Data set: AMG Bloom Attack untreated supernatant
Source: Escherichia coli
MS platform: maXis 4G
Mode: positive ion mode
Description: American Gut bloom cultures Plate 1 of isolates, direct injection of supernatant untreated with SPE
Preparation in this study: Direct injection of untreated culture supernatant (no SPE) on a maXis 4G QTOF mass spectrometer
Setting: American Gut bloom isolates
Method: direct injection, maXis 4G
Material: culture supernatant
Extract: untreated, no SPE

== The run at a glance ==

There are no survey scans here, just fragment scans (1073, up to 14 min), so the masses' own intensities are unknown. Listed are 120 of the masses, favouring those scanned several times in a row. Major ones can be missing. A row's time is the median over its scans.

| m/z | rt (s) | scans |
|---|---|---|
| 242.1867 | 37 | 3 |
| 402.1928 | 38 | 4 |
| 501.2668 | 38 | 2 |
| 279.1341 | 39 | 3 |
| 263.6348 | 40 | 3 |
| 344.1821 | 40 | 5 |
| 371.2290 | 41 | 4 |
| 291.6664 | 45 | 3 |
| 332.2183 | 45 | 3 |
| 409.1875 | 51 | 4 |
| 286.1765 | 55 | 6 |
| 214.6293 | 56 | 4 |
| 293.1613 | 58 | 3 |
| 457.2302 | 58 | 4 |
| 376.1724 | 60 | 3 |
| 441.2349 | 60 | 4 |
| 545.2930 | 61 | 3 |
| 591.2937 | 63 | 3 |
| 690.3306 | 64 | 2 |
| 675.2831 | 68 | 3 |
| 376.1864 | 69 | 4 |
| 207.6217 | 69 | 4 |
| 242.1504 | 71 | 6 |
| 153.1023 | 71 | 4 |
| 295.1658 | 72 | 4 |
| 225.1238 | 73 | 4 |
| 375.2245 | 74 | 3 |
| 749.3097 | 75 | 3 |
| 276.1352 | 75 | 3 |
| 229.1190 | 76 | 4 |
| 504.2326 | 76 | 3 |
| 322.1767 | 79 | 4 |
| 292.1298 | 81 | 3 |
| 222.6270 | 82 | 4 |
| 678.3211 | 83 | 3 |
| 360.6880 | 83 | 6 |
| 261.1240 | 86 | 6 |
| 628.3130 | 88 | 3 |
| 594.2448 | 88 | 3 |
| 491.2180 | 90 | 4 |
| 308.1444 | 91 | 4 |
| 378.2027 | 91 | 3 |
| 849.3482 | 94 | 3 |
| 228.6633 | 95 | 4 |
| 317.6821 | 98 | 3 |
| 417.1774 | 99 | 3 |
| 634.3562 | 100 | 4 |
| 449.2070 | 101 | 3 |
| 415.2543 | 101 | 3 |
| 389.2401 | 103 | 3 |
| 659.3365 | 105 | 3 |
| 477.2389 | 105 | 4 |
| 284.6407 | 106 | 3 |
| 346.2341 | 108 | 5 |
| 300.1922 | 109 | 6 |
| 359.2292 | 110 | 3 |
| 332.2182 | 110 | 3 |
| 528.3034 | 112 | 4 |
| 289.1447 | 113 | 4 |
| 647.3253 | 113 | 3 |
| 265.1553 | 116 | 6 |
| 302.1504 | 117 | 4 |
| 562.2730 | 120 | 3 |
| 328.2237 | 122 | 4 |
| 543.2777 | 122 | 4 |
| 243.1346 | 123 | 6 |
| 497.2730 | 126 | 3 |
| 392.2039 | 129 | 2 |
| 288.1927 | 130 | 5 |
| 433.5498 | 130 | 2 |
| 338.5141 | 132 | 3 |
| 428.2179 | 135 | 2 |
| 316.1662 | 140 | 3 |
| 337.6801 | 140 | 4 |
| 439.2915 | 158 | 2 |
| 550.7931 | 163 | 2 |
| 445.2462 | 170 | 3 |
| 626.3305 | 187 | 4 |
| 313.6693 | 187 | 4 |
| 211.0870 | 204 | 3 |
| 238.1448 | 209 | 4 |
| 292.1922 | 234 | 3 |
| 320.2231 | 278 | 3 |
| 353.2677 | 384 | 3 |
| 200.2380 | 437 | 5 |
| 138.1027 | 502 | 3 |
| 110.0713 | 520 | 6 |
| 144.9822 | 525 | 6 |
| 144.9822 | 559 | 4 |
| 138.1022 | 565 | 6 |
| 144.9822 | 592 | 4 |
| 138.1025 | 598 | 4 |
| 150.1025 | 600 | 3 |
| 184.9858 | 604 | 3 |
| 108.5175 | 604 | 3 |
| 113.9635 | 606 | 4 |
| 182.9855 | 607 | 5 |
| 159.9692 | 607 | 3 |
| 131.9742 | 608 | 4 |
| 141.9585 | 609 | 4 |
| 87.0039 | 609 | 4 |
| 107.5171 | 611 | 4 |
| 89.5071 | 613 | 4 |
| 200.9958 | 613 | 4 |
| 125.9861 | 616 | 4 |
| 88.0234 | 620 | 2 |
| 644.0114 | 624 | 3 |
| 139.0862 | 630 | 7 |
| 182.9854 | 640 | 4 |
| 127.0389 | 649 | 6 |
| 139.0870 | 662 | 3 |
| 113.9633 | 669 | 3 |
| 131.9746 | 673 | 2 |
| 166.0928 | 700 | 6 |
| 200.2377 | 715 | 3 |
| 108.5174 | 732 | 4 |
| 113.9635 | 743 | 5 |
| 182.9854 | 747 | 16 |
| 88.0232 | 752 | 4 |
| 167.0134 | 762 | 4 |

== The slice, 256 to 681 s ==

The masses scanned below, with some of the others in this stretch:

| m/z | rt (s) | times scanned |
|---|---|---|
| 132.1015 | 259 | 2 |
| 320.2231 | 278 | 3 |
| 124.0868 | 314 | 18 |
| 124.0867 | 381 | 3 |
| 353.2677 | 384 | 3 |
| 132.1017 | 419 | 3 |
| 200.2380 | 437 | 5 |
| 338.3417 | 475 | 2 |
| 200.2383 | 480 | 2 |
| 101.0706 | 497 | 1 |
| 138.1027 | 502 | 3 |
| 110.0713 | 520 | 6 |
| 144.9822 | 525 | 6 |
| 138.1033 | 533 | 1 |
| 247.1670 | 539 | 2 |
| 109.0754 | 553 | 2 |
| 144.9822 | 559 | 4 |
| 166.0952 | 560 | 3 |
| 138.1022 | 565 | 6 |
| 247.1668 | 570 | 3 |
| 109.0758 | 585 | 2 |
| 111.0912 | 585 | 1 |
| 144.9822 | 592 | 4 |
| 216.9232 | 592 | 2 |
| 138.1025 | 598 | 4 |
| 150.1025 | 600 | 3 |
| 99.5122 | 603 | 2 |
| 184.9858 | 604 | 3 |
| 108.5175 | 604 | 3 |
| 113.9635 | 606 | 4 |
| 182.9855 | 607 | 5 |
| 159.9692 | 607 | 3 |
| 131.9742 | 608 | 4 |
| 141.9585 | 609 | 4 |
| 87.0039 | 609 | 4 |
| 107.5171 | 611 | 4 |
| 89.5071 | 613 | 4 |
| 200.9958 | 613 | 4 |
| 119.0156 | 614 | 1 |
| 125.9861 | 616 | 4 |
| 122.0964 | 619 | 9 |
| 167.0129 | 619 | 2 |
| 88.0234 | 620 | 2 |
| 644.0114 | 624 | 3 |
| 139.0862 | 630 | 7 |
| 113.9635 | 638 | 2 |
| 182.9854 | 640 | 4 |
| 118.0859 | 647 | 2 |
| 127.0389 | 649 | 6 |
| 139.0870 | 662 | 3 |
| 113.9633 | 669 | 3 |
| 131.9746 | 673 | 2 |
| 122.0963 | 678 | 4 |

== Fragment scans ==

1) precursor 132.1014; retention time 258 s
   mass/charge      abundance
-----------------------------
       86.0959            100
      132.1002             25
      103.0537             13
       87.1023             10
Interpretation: Likely formula C6H13NO2 ([M+H]+, ion C6H14NO2+). Likely class: Carboxylic acids and derivatives.
Structure candidates for C6H13NO2 [M+H]+, most likely first:
  2-(propylamino)propanoic acid, CCCNC(C)C(=O)O 0.10
  Leucine, CC(C)CC(N)C(=O)O 0.09
  something else 0.81
Peak formulas, by exact mass:
  m/z 132.1002 precursor
  m/z 86.0959 C5H12N+ (loss of CH2O2)

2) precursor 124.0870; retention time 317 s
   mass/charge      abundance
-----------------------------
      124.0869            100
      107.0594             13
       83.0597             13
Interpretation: Ion formula C6H10N3+; adduct and structure open.
Peak formulas, by exact mass:
  m/z 124.0869 precursor
  m/z 107.0594 C6H7N2+ (loss of NH3)
  m/z 83.0597 C4H7N2+ (loss of C2H3N)

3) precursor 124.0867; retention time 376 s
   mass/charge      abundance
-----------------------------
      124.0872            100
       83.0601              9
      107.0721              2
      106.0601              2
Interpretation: Ion formula C6H10N3+; adduct and structure open.
Peak formulas, by exact mass:
  m/z 124.0872 precursor
  m/z 83.0601 C4H7N2+ (loss of C2H3N)

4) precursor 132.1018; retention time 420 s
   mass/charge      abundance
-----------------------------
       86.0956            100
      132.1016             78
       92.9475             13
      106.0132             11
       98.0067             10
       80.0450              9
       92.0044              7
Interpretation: Likely formula C6H13NO2 ([M+H]+, ion C6H14NO2+). Likely class: Carboxylic acids and derivatives.
Structure candidates for C6H13NO2 [M+H]+, most likely first:
  Isoleucine, CCC(C)C(N)C(=O)O 0.20
  Leucine, CC(C)CC(N)C(=O)O 0.05
  something else 0.75
Peak formulas, by exact mass:
  m/z 132.1016 precursor
  m/z 86.0956 C5H12N+ (loss of CH2O2)

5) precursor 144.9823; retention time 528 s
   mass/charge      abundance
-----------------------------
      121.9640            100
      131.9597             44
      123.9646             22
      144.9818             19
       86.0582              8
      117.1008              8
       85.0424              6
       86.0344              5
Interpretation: Likely inorganic or metal-containing ion.

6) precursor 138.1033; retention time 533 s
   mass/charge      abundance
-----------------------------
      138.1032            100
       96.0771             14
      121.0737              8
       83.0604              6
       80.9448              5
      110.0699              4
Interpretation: Ion formula C7H12N3+; adduct and structure open. This scan alone may not settle the call.

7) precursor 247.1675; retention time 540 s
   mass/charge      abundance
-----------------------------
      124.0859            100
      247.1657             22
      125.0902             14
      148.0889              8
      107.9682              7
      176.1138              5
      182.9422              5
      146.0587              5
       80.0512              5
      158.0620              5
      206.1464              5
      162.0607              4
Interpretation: Ion formula probably C12H19N6+. This scan alone may not settle the call.
Peak formulas, by exact mass:
  m/z 247.1657 precursor
  m/z 124.0859 C6H10N3+

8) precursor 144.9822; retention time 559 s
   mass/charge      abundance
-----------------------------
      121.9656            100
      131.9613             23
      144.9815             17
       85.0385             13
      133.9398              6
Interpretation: Ion formula probably C2H7ClO3P+. This scan alone may not settle the call. Much of the strong signal is not assigned to this ion.

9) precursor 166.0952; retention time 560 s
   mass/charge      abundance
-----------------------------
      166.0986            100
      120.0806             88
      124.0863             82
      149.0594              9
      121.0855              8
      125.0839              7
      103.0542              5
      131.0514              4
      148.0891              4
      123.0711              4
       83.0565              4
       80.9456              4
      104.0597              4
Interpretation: Fragments with one fitting formula: 124.0863 C6H10N3+.

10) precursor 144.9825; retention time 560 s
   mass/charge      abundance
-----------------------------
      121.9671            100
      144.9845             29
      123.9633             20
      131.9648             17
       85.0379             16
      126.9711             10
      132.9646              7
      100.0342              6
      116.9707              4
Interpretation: Likely inorganic or metal-containing ion.

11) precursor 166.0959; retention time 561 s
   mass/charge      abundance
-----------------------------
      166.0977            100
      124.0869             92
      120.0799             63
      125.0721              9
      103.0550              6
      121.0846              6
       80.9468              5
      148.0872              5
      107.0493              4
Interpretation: Fragments with one fitting formula: 124.0869 C6H10N3+, 120.0799 C8H10N+.

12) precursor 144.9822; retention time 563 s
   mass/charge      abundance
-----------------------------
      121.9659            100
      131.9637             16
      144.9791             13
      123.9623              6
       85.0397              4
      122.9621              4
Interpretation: Likely inorganic or metal-containing ion.

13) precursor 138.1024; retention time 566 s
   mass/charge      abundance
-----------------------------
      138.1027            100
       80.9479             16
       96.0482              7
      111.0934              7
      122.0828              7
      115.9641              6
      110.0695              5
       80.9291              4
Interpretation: Ion formula C7H12N3+; adduct and structure open. This scan alone may not settle the call.

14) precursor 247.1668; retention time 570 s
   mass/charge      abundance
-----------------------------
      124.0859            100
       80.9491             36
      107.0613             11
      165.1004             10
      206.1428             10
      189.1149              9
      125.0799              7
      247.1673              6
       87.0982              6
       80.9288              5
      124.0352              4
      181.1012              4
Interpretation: Ion formula probably C12H19N6+. This scan alone may not settle the call.
Peak formulas, by exact mass:
  m/z 247.1673 precursor
  m/z 124.0859 C6H10N3+

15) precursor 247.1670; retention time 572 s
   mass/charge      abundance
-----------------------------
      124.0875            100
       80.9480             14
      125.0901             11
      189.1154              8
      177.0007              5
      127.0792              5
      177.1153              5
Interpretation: Ion formula C12H19N6+; adduct and structure open. This scan alone may not settle the call.
Peak formulas, by exact mass:
  m/z 124.0875 C6H10N3+

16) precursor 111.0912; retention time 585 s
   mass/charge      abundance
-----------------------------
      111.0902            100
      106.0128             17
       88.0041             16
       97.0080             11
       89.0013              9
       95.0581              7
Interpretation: Ion formula probably C6H11N2+. This scan alone may not settle the call.

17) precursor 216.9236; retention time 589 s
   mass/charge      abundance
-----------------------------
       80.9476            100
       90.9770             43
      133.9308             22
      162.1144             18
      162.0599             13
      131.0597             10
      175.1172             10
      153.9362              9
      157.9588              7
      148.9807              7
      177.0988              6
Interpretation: Likely inorganic or metal-containing ion.

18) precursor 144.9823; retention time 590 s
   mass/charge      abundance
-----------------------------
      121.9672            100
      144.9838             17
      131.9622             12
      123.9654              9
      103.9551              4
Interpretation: Likely inorganic or metal-containing ion.

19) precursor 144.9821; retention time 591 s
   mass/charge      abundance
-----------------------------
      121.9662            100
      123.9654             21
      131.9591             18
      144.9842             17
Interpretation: Likely inorganic or metal-containing ion.

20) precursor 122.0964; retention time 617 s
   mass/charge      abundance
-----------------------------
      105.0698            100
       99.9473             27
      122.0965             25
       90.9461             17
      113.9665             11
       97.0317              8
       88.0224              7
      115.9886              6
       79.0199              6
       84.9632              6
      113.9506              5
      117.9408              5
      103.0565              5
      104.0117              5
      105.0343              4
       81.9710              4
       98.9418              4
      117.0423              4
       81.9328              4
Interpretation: Ion formula C8H12N+; adduct and structure open. Likely class: Benzene and substituted derivatives.
Peak formulas, by exact mass:
  m/z 122.0965 precursor
  m/z 105.0698 C8H9+ (loss of NH3)

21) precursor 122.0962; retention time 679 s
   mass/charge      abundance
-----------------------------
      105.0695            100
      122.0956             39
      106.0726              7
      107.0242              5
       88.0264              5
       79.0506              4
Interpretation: Ion formula C8H12N+; adduct and structure open. Likely class: Benzene and substituted derivatives.
Peak formulas, by exact mass:
  m/z 122.0956 precursor
  m/z 105.0695 C8H9+ (loss of NH3)

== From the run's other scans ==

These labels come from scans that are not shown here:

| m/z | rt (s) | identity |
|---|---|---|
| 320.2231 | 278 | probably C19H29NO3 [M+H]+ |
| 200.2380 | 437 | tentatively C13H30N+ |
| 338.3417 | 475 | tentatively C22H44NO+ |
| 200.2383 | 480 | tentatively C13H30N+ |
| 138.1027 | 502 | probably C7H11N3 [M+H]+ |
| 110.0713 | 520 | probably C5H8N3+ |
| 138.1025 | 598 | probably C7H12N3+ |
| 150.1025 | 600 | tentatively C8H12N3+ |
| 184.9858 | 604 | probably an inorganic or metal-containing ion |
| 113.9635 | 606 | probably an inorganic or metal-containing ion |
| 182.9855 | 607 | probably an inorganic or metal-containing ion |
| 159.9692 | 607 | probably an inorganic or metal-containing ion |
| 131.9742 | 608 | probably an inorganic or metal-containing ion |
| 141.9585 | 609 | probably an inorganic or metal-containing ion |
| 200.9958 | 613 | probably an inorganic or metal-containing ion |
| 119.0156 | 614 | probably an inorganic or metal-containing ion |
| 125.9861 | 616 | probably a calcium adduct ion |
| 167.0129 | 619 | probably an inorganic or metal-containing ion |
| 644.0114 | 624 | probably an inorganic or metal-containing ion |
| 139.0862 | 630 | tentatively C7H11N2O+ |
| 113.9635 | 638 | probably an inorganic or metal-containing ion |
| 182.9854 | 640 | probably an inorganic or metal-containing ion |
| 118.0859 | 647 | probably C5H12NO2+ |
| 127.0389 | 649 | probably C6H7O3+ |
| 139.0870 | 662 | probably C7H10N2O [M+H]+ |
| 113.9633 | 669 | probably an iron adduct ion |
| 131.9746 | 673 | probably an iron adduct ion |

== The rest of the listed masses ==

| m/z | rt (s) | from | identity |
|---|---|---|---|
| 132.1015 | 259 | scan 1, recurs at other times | probably C6H13NO2 [M+H]+ (perhaps background, or a peak's tail) |
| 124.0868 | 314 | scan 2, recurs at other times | C6H10N3+ (perhaps background, or a peak's tail) |
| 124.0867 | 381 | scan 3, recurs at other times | C6H10N3+ (perhaps background, or a peak's tail) |
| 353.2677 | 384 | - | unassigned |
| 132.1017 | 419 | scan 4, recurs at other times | probably C6H13NO2 [M+H]+ (perhaps background, or a peak's tail) |
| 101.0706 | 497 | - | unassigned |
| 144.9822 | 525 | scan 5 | probably an inorganic or metal-containing ion |
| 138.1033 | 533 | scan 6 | probably C7H12N3+ |
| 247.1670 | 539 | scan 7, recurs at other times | tentatively C12H19N6+ (perhaps background, or a peak's tail) |
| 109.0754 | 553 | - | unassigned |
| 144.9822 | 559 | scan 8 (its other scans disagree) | tentatively C2H7ClO3P+ (the spectrum may be mixed) |
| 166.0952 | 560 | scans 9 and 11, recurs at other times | unassigned (perhaps background, or a peak's tail) |
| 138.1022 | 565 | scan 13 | probably C7H12N3+ |
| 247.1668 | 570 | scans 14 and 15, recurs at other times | tentatively C12H19N6+ (perhaps background, or a peak's tail) |
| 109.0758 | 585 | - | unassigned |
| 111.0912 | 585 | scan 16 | tentatively C6H11N2+ |
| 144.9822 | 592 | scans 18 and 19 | probably an inorganic or metal-containing ion |
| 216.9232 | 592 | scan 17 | probably an inorganic or metal-containing ion |
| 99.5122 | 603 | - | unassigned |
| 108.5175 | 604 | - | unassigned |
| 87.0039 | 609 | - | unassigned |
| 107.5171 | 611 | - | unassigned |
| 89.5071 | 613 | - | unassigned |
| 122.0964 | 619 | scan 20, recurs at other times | C8H12N+ (perhaps background, or a peak's tail) |
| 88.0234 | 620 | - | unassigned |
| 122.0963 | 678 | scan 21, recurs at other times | C8H12N+ (perhaps background, or a peak's tail) |